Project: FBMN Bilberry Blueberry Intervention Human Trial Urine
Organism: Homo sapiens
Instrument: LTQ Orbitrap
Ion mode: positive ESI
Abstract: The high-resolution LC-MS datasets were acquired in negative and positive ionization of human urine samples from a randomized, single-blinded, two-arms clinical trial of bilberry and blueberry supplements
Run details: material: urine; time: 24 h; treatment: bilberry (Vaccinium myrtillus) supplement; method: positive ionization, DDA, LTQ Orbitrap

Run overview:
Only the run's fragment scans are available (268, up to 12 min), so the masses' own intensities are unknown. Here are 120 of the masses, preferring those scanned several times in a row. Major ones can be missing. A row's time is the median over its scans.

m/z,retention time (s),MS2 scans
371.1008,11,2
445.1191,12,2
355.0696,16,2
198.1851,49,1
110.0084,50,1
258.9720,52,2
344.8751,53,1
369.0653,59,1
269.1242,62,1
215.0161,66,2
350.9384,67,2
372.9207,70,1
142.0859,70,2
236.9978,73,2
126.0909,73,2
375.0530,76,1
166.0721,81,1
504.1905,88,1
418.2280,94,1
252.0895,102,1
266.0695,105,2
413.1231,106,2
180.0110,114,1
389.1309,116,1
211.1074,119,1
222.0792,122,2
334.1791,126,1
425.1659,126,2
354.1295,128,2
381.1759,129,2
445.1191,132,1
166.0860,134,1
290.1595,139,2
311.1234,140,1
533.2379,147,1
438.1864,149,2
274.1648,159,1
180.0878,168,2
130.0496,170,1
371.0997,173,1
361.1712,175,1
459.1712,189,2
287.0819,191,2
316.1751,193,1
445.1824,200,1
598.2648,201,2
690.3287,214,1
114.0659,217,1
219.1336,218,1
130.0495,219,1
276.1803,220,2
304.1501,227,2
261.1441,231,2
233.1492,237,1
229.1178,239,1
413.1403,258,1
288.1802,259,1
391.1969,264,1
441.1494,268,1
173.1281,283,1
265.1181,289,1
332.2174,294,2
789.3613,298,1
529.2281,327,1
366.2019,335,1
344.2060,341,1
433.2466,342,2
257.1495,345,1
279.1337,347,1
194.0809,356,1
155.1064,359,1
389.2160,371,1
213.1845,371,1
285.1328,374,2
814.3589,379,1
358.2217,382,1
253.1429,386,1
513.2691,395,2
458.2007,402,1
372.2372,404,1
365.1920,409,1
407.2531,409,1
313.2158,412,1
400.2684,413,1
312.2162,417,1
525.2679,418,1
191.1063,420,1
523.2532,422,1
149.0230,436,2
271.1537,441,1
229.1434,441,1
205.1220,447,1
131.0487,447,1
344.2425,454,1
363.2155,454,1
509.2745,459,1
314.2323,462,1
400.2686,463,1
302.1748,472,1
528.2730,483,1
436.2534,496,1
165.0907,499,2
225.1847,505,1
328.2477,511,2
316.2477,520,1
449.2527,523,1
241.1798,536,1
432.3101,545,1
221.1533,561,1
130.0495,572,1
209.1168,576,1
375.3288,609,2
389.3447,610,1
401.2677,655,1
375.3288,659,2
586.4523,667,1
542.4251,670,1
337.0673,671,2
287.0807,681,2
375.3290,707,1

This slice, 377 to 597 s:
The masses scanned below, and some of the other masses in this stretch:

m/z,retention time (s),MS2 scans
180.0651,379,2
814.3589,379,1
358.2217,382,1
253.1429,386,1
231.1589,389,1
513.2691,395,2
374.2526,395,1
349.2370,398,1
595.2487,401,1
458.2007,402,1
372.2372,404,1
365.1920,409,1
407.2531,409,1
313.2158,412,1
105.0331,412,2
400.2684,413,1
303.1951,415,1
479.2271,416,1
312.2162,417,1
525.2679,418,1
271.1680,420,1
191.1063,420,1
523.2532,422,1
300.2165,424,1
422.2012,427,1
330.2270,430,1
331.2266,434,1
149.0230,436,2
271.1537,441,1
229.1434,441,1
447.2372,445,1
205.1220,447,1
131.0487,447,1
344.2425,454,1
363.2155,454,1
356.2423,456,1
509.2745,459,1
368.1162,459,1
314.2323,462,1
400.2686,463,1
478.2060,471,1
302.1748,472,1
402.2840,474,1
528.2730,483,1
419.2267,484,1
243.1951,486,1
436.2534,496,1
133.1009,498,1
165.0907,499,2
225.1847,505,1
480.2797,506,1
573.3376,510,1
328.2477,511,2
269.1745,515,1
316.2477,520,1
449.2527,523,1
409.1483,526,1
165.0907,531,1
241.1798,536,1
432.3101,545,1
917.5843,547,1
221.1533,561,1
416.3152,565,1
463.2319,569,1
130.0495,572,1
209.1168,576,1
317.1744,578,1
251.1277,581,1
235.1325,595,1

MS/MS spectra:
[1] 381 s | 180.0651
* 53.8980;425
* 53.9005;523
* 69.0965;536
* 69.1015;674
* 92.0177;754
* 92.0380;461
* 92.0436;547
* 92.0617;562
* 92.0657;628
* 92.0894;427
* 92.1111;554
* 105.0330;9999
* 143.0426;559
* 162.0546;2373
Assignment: [M+H]+ of C9H9NO3; best candidate, uncertain: Hippuric acid, O=C(O)CNC(=O)c1ccccc1. (p = 0.56).
Annotated peaks:
- 105.0330 C7H5O+
- 162.0546 C9H8NO2+
Ranked candidates for C9H9NO3 [M+H]+:
- 56% Hippuric acid, O=C(O)CNC(=O)c1ccccc1
- 44% something else

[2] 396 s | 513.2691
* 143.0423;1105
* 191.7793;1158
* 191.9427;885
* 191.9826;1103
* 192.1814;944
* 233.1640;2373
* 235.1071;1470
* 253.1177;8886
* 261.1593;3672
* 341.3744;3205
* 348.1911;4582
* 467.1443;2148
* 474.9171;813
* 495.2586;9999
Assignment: C27H37N4O6+; most likely C27H36N4O6 as [M+H]+. No structure assigned. (p = 0.82). Likely class: Polypeptides.
Annotated peaks:
- 233.1640 C14H21N2O+
- 235.1071 C12H15N2O3+
- 253.1177 C12H17N2O4+
- 261.1593 C15H21N2O2+
- 348.1911 C18H26N3O4+
- 495.2586 C27H35N4O5+

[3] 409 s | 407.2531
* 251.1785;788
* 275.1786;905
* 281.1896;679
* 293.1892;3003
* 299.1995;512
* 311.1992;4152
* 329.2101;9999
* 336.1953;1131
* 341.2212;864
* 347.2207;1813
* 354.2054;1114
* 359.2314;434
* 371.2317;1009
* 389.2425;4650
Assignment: C22H35N2O5+; most likely C22H34N2O5 as [M+H]+. No structure assigned. (p = 0.94).
Annotated peaks:
- 251.1785 C19H23+
- 275.1786 C21H23+
- 281.1896 C20H25O+
- 293.1892 C21H25O+
- 299.1995 C20H27O2+
- 311.1992 C21H27O2+
- 329.2101 C21H29O3+
- 336.1953 C22H26NO2+
- 341.2212 C21H29N2O2+
- 347.2207 C21H31O4+
- 354.2054 C22H28NO3+
- 359.2314 C21H31N2O3+
- 371.2317 C22H31N2O3+
- 389.2425 C22H33N2O4+

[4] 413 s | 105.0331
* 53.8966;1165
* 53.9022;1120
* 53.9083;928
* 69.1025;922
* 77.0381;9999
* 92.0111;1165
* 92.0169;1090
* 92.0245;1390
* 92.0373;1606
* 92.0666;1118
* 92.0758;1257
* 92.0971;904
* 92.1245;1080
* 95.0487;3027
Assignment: The ion is C7H5O+. May be an in-source fragment. Some main peaks are unassigned, so the spectrum may be mixed.

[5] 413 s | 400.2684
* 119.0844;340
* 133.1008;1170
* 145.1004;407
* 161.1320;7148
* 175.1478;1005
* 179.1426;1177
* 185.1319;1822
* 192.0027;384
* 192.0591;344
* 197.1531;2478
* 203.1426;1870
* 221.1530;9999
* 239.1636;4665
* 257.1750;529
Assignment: The ion is C21H38NO6+. (p = 1.00). Likely class: Fatty Acyls.
Annotated peaks:
- 133.1008 C10H13+
- 145.1004 C11H13+
- 161.1320 C12H17+
- 175.1478 C13H19+
- 179.1426 C12H19O+
- 185.1319 C14H17+
- 197.1531 C12H21O2+
- 203.1426 C14H19O+
- 221.1530 C14H21O2+
- 239.1636 C14H23O3+
- 257.1750 C14H25O4+

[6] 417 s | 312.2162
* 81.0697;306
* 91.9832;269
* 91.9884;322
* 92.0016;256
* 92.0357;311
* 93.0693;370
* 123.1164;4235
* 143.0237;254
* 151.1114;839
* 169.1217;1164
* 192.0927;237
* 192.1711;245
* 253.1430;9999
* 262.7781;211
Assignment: The ion is C17H30NO4+. (p = 0.98). Likely class: Fatty Acyls.
Annotated peaks:
- 123.1164 C9H15+
- 151.1114 C10H15O+
- 169.1217 C10H17O2+
- 253.1430 C14H21O4+

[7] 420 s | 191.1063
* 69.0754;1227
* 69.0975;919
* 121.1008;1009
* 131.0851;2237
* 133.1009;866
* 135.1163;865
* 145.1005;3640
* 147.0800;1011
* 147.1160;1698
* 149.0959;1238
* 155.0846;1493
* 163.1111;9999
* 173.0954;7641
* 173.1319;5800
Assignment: The ion is C12H15O2+. (p = 1.00).
Annotated peaks:
- 121.1008 C9H13+
- 131.0851 C10H11+
- 133.1009 C10H13+
- 135.1163 C10H15+
- 145.1005 C11H13+
- 147.0800 C10H11O+
- 147.1160 C11H15+
- 149.0959 C10H13O+
- 155.0846 C12H11+
- 163.1111 C11H15O+
- 173.0954 C12H13O+

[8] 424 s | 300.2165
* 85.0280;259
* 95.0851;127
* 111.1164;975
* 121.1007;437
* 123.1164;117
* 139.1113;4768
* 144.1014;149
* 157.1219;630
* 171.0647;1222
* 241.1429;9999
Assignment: The ion is C16H30NO4+. (p = 0.99). Likely class: Fatty Acyls.
Annotated peaks:
- 111.1164 C8H15+
- 121.1007 C9H13+
- 139.1113 C9H15O+
- 157.1219 C9H17O2+
- 171.0647 C8H11O4+
- 241.1429 C13H21O4+

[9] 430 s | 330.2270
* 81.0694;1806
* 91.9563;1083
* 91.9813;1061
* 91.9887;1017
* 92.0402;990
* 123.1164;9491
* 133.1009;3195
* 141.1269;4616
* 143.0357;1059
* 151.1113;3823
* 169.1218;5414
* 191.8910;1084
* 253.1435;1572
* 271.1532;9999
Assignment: The ion is C17H32NO5+. (p = 0.99).
Annotated peaks:
- 81.0694 C6H9+
- 123.1164 C9H15+
- 133.1009 C10H13+
- 141.1269 C9H17O+
- 151.1113 C10H15O+
- 169.1218 C10H17O2+
- 253.1435 C14H21O4+
- 271.1532 C14H23O5+

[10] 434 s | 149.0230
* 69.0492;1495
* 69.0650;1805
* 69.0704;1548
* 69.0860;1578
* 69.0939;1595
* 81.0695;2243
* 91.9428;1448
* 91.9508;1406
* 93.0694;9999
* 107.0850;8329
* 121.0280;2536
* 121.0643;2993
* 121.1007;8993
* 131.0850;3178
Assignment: Best ion formula, uncertain: C8H5O3+. Some main peaks are unassigned, so the spectrum may be mixed.

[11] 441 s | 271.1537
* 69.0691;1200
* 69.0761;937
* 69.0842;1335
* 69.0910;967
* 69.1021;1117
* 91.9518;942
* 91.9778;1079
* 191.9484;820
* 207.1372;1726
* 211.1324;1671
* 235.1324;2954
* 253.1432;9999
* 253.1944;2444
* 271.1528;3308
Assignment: Best ion formula, uncertain: C14H23O5+. (p = 0.86).
Annotated peaks:
- 69.0691 C5H9+
- 207.1372 C13H19O2+
- 211.1324 C12H19O3+
- 235.1324 C14H19O3+
- 253.1432 C14H21O4+
- 271.1528 C14H23O5+ (precursor)

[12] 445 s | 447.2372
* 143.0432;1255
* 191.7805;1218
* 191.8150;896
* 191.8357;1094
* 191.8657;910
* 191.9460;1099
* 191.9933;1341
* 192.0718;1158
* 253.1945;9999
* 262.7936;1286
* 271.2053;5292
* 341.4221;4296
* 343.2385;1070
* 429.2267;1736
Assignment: The ion is C25H35O7+. (p = 0.97).
Annotated peaks:
- 253.1945 C19H25+
- 271.2053 C19H27O+
- 429.2267 C25H33O6+

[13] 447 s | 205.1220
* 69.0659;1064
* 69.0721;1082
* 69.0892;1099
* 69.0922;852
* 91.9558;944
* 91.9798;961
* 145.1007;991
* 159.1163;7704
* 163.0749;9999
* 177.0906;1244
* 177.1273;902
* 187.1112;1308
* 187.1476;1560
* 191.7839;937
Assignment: The ion is C13H17O2+. (p = 0.99).
Annotated peaks:
- 145.1007 C11H13+
- 159.1163 C12H15+
- 163.0749 C10H11O2+
- 177.0906 C11H13O2+
- 177.1273 C12H17O+
- 187.1112 C13H15O+

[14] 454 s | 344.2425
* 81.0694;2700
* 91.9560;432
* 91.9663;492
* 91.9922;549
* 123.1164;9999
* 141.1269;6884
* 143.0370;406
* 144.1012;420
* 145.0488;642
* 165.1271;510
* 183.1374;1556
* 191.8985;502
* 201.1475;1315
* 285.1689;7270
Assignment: The ion is C18H34NO5+. (p = 1.00).
Annotated peaks:
- 81.0694 C6H9+
- 123.1164 C9H15+
- 141.1269 C9H17O+
- 144.1012 C7H14NO2+
- 145.0488 C6H9O4+
- 165.1271 C11H17O+
- 183.1374 C11H19O2+
- 201.1475 C11H21O3+
- 285.1689 C15H25O5+

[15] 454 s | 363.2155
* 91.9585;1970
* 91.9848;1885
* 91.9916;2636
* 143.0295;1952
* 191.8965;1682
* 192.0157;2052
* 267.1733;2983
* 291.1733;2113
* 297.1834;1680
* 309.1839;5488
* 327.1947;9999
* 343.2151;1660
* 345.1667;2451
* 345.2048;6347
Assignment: [M+H]+ of C21H30O5; best candidate, uncertain: Hydrocortisone, CC12CCC(=O)C=C1CCC1C2C(O)CC2(C)C1CCC2(O)C(=O)CO. Some main peaks are unassigned, so the spectrum may be mixed.

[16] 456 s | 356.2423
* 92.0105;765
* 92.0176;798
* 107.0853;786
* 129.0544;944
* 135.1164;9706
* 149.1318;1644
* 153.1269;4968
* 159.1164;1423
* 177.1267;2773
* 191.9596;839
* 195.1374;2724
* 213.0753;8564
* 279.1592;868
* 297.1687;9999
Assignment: The ion is C19H34NO5+. (p = 1.00).
Annotated peaks:
- 107.0853 C8H11+
- 129.0544 C6H9O3+
- 135.1164 C10H15+
- 149.1318 C11H17+
- 153.1269 C10H17O+
- 159.1164 C12H15+
- 177.1267 C12H17O+
- 195.1374 C12H19O2+
- 213.0753 C10H13O5+
- 279.1592 C16H23O4+
- 297.1687 C16H25O5+

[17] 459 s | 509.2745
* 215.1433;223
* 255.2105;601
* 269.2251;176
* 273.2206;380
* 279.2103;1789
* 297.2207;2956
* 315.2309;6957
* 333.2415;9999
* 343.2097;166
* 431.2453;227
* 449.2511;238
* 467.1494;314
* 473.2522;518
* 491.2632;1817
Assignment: The ion is C27H41O9+. (p = 0.99). Likely class: Steroids and steroid derivatives.
Annotated peaks:
- 255.2105 C19H27+
- 279.2103 C21H27+
- 297.2207 C21H29O+
- 315.2309 C21H31O2+
- 333.2415 C21H33O3+
- 473.2522 C27H37O7+
- 491.2632 C27H39O8+

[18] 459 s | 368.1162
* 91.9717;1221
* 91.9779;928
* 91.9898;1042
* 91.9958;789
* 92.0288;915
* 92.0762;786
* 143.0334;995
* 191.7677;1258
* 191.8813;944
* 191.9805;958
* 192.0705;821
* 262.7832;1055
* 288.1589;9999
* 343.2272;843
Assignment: Best ion formula, uncertain: C17H22NO6S+. (p = 0.54).
Annotated peaks:
- 143.0334 C6H7O4+
- 288.1589 C17H22NO3+

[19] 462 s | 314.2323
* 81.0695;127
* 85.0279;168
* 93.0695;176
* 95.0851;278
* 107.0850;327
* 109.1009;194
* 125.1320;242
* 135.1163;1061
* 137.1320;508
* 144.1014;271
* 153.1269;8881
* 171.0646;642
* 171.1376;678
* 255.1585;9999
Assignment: The ion is C17H32NO4+. (p = 1.00). Likely class: Fatty Acyls.
Annotated peaks:
- 135.1163 C10H15+
- 137.1320 C10H17+
- 153.1269 C10H17O+
- 171.0646 C8H11O4+
- 171.1376 C10H19O2+
- 255.1585 C14H23O4+

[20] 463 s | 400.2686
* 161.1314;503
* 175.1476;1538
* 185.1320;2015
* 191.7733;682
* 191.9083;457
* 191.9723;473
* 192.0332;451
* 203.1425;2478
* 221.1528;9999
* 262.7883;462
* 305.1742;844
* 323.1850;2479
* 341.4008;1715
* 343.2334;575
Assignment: The ion is C21H38NO6+. (p = 0.94).
Annotated peaks:
- 161.1314 C12H17+
- 175.1476 C13H19+
- 185.1320 C14H17+
- 203.1425 C14H19O+
- 221.1528 C14H21O2+
- 305.1742 C18H25O4+
- 323.1850 C18H27O5+

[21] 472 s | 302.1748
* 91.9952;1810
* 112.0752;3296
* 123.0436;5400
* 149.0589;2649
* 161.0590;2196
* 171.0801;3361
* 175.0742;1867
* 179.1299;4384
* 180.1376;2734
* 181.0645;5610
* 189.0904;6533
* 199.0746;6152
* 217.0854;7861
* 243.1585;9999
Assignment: Best ion formula, uncertain: C18H24NO3+. (p = 0.85).
Annotated peaks:
- 112.0752 C6H10NO+
- 123.0436 C7H7O2+
- 149.0589 C9H9O2+
- 161.0590 C10H9O2+
- 171.0801 C12H11O+
- 175.0742 C11H11O2+
- 179.1299 C11H17NO+•
- 180.1376 C11H18NO+
- 189.0904 C12H13O2+
- 199.0746 C13H11O2+
- 217.0854 C13H13O3+

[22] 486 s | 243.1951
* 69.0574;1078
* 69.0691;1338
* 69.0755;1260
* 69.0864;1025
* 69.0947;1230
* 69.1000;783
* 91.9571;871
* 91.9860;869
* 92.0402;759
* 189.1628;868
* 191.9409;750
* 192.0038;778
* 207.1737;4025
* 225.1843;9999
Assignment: The ion is C14H27O3+. (p = 0.96).
Annotated peaks:
- 69.0691 C5H9+
- 189.1628 C14H21+
- 207.1737 C14H23O+
- 225.1843 C14H25O2+
Ranked candidates for C14H26O3 [M+H]+:
- 8% 13-keto myristic acid, CC(=O)CCCCCCCCCCCC(=O)O
- 6% 6-Ketomyristic acid, CCCCCCCCC(=O)CCCCC(=O)O
- 86% something else

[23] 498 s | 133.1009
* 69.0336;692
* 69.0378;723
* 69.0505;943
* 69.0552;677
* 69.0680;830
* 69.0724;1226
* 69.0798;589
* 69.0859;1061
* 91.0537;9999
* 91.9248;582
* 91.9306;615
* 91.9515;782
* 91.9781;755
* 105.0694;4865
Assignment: The ion is C10H13+. (p = 1.00).
Annotated peaks:
- 91.0537 C7H7+
- 105.0694 C8H9+

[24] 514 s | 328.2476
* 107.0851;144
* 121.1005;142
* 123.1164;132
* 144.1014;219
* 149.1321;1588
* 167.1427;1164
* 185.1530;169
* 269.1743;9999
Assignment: The ion is C18H34NO4+. (p = 1.00). Likely class: Fatty Acyls.
Annotated peaks:
- 149.1321 C11H17+
- 167.1427 C11H19O+
- 269.1743 C15H25O4+

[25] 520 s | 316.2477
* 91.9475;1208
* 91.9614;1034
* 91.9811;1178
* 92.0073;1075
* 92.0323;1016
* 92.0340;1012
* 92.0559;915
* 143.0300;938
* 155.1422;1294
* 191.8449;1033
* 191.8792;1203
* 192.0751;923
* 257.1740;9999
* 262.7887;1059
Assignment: The ion is C17H34NO4+. (p = 0.99). Likely class: Fatty Acyls.
Annotated peaks:
- 92.0340 C2H6NO3+
- 155.1422 C10H19O+
- 257.1740 C14H25O4+

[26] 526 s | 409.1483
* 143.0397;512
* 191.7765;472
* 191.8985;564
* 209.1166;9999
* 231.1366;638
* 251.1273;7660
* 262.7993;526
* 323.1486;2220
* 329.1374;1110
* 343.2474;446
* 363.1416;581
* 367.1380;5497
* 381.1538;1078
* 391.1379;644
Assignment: Best ion formula, uncertain: C20H25O9+. A better scan would help confirm this. (p = 0.78).
Annotated peaks:
- 209.1166 C12H17O3+
- 231.1366 C15H19O2+
- 251.1273 C14H19O4+
- 323.1486 C17H23O6+
- 329.1374 C19H21O5+
- 367.1380 C18H23O8+
- 381.1538 C19H25O8+
- 391.1379 C20H23O8+

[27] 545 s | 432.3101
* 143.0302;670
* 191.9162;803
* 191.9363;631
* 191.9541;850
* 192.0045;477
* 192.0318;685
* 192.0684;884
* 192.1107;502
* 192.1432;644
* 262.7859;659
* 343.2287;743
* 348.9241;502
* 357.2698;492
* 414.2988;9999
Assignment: The ion is C26H42NO4+. (p = 0.97).
Annotated peaks:
- 414.2988 C26H40NO3+

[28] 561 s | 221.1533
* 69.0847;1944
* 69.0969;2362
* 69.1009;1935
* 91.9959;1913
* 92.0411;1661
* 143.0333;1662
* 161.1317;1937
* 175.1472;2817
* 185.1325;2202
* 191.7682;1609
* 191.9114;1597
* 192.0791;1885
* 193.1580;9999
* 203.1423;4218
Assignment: The ion is C14H21O2+. Some main peaks are unassigned, so the spectrum may be mixed.

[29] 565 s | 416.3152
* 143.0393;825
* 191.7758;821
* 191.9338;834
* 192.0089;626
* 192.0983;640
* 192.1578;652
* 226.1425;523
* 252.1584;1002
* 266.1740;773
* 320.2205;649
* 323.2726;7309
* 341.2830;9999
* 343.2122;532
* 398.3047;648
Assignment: The ion is C26H42NO3+. (p = 1.00). Likely class: Steroids and steroid derivatives.
Annotated peaks:
- 226.1425 C12H20NO3+
- 252.1584 C14H22NO3+
- 266.1740 C15H24NO3+
- 320.2205 C19H30NO3+
- 323.2726 C24H35+
- 341.2830 C24H37O+
- 398.3047 C26H40NO2+

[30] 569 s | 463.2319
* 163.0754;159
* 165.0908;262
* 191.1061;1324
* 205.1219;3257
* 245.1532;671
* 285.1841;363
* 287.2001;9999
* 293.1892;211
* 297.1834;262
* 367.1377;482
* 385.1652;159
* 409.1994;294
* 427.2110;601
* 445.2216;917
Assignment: The ion is C25H35O8+. (p = 1.00).
Annotated peaks:
- 191.1061 C12H15O2+
- 205.1219 C13H17O2+
- 245.1532 C16H21O2+
- 287.2001 C19H27O2+
- 367.1377 C18H23O8+
- 427.2110 C25H31O6+
- 445.2216 C25H33O7+

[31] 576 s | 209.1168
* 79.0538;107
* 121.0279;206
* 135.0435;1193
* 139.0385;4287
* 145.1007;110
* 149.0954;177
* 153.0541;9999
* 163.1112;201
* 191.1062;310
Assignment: The ion is C12H17O3+. (p = 1.00).
Annotated peaks:
- 135.0435 C8H7O2+
- 139.0385 C7H7O3+
- 153.0541 C8H9O3+

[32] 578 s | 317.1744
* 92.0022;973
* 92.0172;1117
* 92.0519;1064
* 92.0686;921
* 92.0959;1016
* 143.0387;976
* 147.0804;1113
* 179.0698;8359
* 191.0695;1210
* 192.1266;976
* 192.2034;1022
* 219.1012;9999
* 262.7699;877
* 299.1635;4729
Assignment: C19H25O4+; most likely C19H24O4 as [M+H]+. No structure assigned. (p = 0.78).
Annotated peaks:
- 147.0804 C10H11O+
- 179.0698 C10H11O3+
- 191.0695 C11H11O3+
- 219.1012 C13H15O3+
- 299.1635 C19H23O3+

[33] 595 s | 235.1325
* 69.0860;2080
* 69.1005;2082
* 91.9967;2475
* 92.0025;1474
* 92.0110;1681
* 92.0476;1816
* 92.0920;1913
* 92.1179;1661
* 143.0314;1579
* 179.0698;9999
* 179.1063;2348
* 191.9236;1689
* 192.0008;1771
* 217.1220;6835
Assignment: The ion is C14H19O3+. (p = 0.95).
Annotated peaks:
- 179.0698 C10H11O3+
- 179.1063 C11H15O2+
- 217.1220 C14H17O2+

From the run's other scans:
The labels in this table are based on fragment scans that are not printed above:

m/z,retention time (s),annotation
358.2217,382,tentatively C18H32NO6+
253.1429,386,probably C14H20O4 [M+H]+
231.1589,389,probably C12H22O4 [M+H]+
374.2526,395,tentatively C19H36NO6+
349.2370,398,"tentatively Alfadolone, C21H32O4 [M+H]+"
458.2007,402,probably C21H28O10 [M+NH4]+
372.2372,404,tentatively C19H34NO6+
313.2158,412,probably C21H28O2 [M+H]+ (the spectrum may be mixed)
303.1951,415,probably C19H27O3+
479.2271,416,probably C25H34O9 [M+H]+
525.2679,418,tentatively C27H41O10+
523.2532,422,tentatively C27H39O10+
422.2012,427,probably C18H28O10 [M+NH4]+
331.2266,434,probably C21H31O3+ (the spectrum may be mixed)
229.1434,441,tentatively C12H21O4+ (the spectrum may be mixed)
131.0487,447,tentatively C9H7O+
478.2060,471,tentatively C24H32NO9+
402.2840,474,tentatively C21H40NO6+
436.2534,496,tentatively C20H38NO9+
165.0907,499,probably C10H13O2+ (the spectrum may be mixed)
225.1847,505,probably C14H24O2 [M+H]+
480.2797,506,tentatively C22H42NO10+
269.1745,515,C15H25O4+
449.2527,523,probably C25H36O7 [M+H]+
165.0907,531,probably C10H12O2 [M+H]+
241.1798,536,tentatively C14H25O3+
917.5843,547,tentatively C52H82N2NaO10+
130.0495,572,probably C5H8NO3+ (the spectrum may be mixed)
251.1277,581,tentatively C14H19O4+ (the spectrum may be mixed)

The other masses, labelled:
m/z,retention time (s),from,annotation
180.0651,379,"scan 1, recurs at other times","tentatively Hippuric acid, C9H9NO3 [M+H]+ (perhaps background, or a peak's tail)"
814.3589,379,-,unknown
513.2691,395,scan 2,probably C27H36N4O6 [M+H]+
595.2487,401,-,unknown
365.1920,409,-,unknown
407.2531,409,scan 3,probably C22H34N2O5 [M+H]+
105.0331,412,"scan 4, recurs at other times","probably C7H5O+ (the spectrum may be mixed) (perhaps background, or a peak's tail)"
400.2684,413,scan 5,C21H38NO6+
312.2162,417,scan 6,C17H30NO4+
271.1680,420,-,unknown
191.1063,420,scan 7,C12H15O2+
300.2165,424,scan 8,C16H30NO4+
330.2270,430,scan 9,C17H32NO5+
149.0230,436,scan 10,tentatively C8H5O3+ (the spectrum may be mixed)
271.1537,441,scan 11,tentatively C14H23O5+
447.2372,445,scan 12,C25H35O7+
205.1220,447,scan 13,C13H17O2+
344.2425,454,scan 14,C18H34NO5+
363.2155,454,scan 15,"tentatively Hydrocortisone, C21H30O5 [M+H]+ (the spectrum may be mixed)"
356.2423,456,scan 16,C19H34NO5+
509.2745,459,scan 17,C27H41O9+
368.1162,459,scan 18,tentatively C17H22NO6S+
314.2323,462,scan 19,C17H32NO4+
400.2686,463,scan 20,C21H38NO6+
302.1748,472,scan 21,tentatively C18H24NO3+
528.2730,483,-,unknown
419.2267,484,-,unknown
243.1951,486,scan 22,C14H27O3+
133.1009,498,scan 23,C10H13+
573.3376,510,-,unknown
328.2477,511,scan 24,C18H34NO4+
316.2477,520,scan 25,C17H34NO4+
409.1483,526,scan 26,tentatively C20H25O9+
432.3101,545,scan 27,C26H42NO4+
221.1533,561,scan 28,probably C14H21O2+ (the spectrum may be mixed)
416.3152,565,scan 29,C26H42NO3+
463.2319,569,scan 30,C25H35O8+
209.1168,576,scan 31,C12H17O3+
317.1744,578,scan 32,probably C19H24O4 [M+H]+
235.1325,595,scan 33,C14H19O3+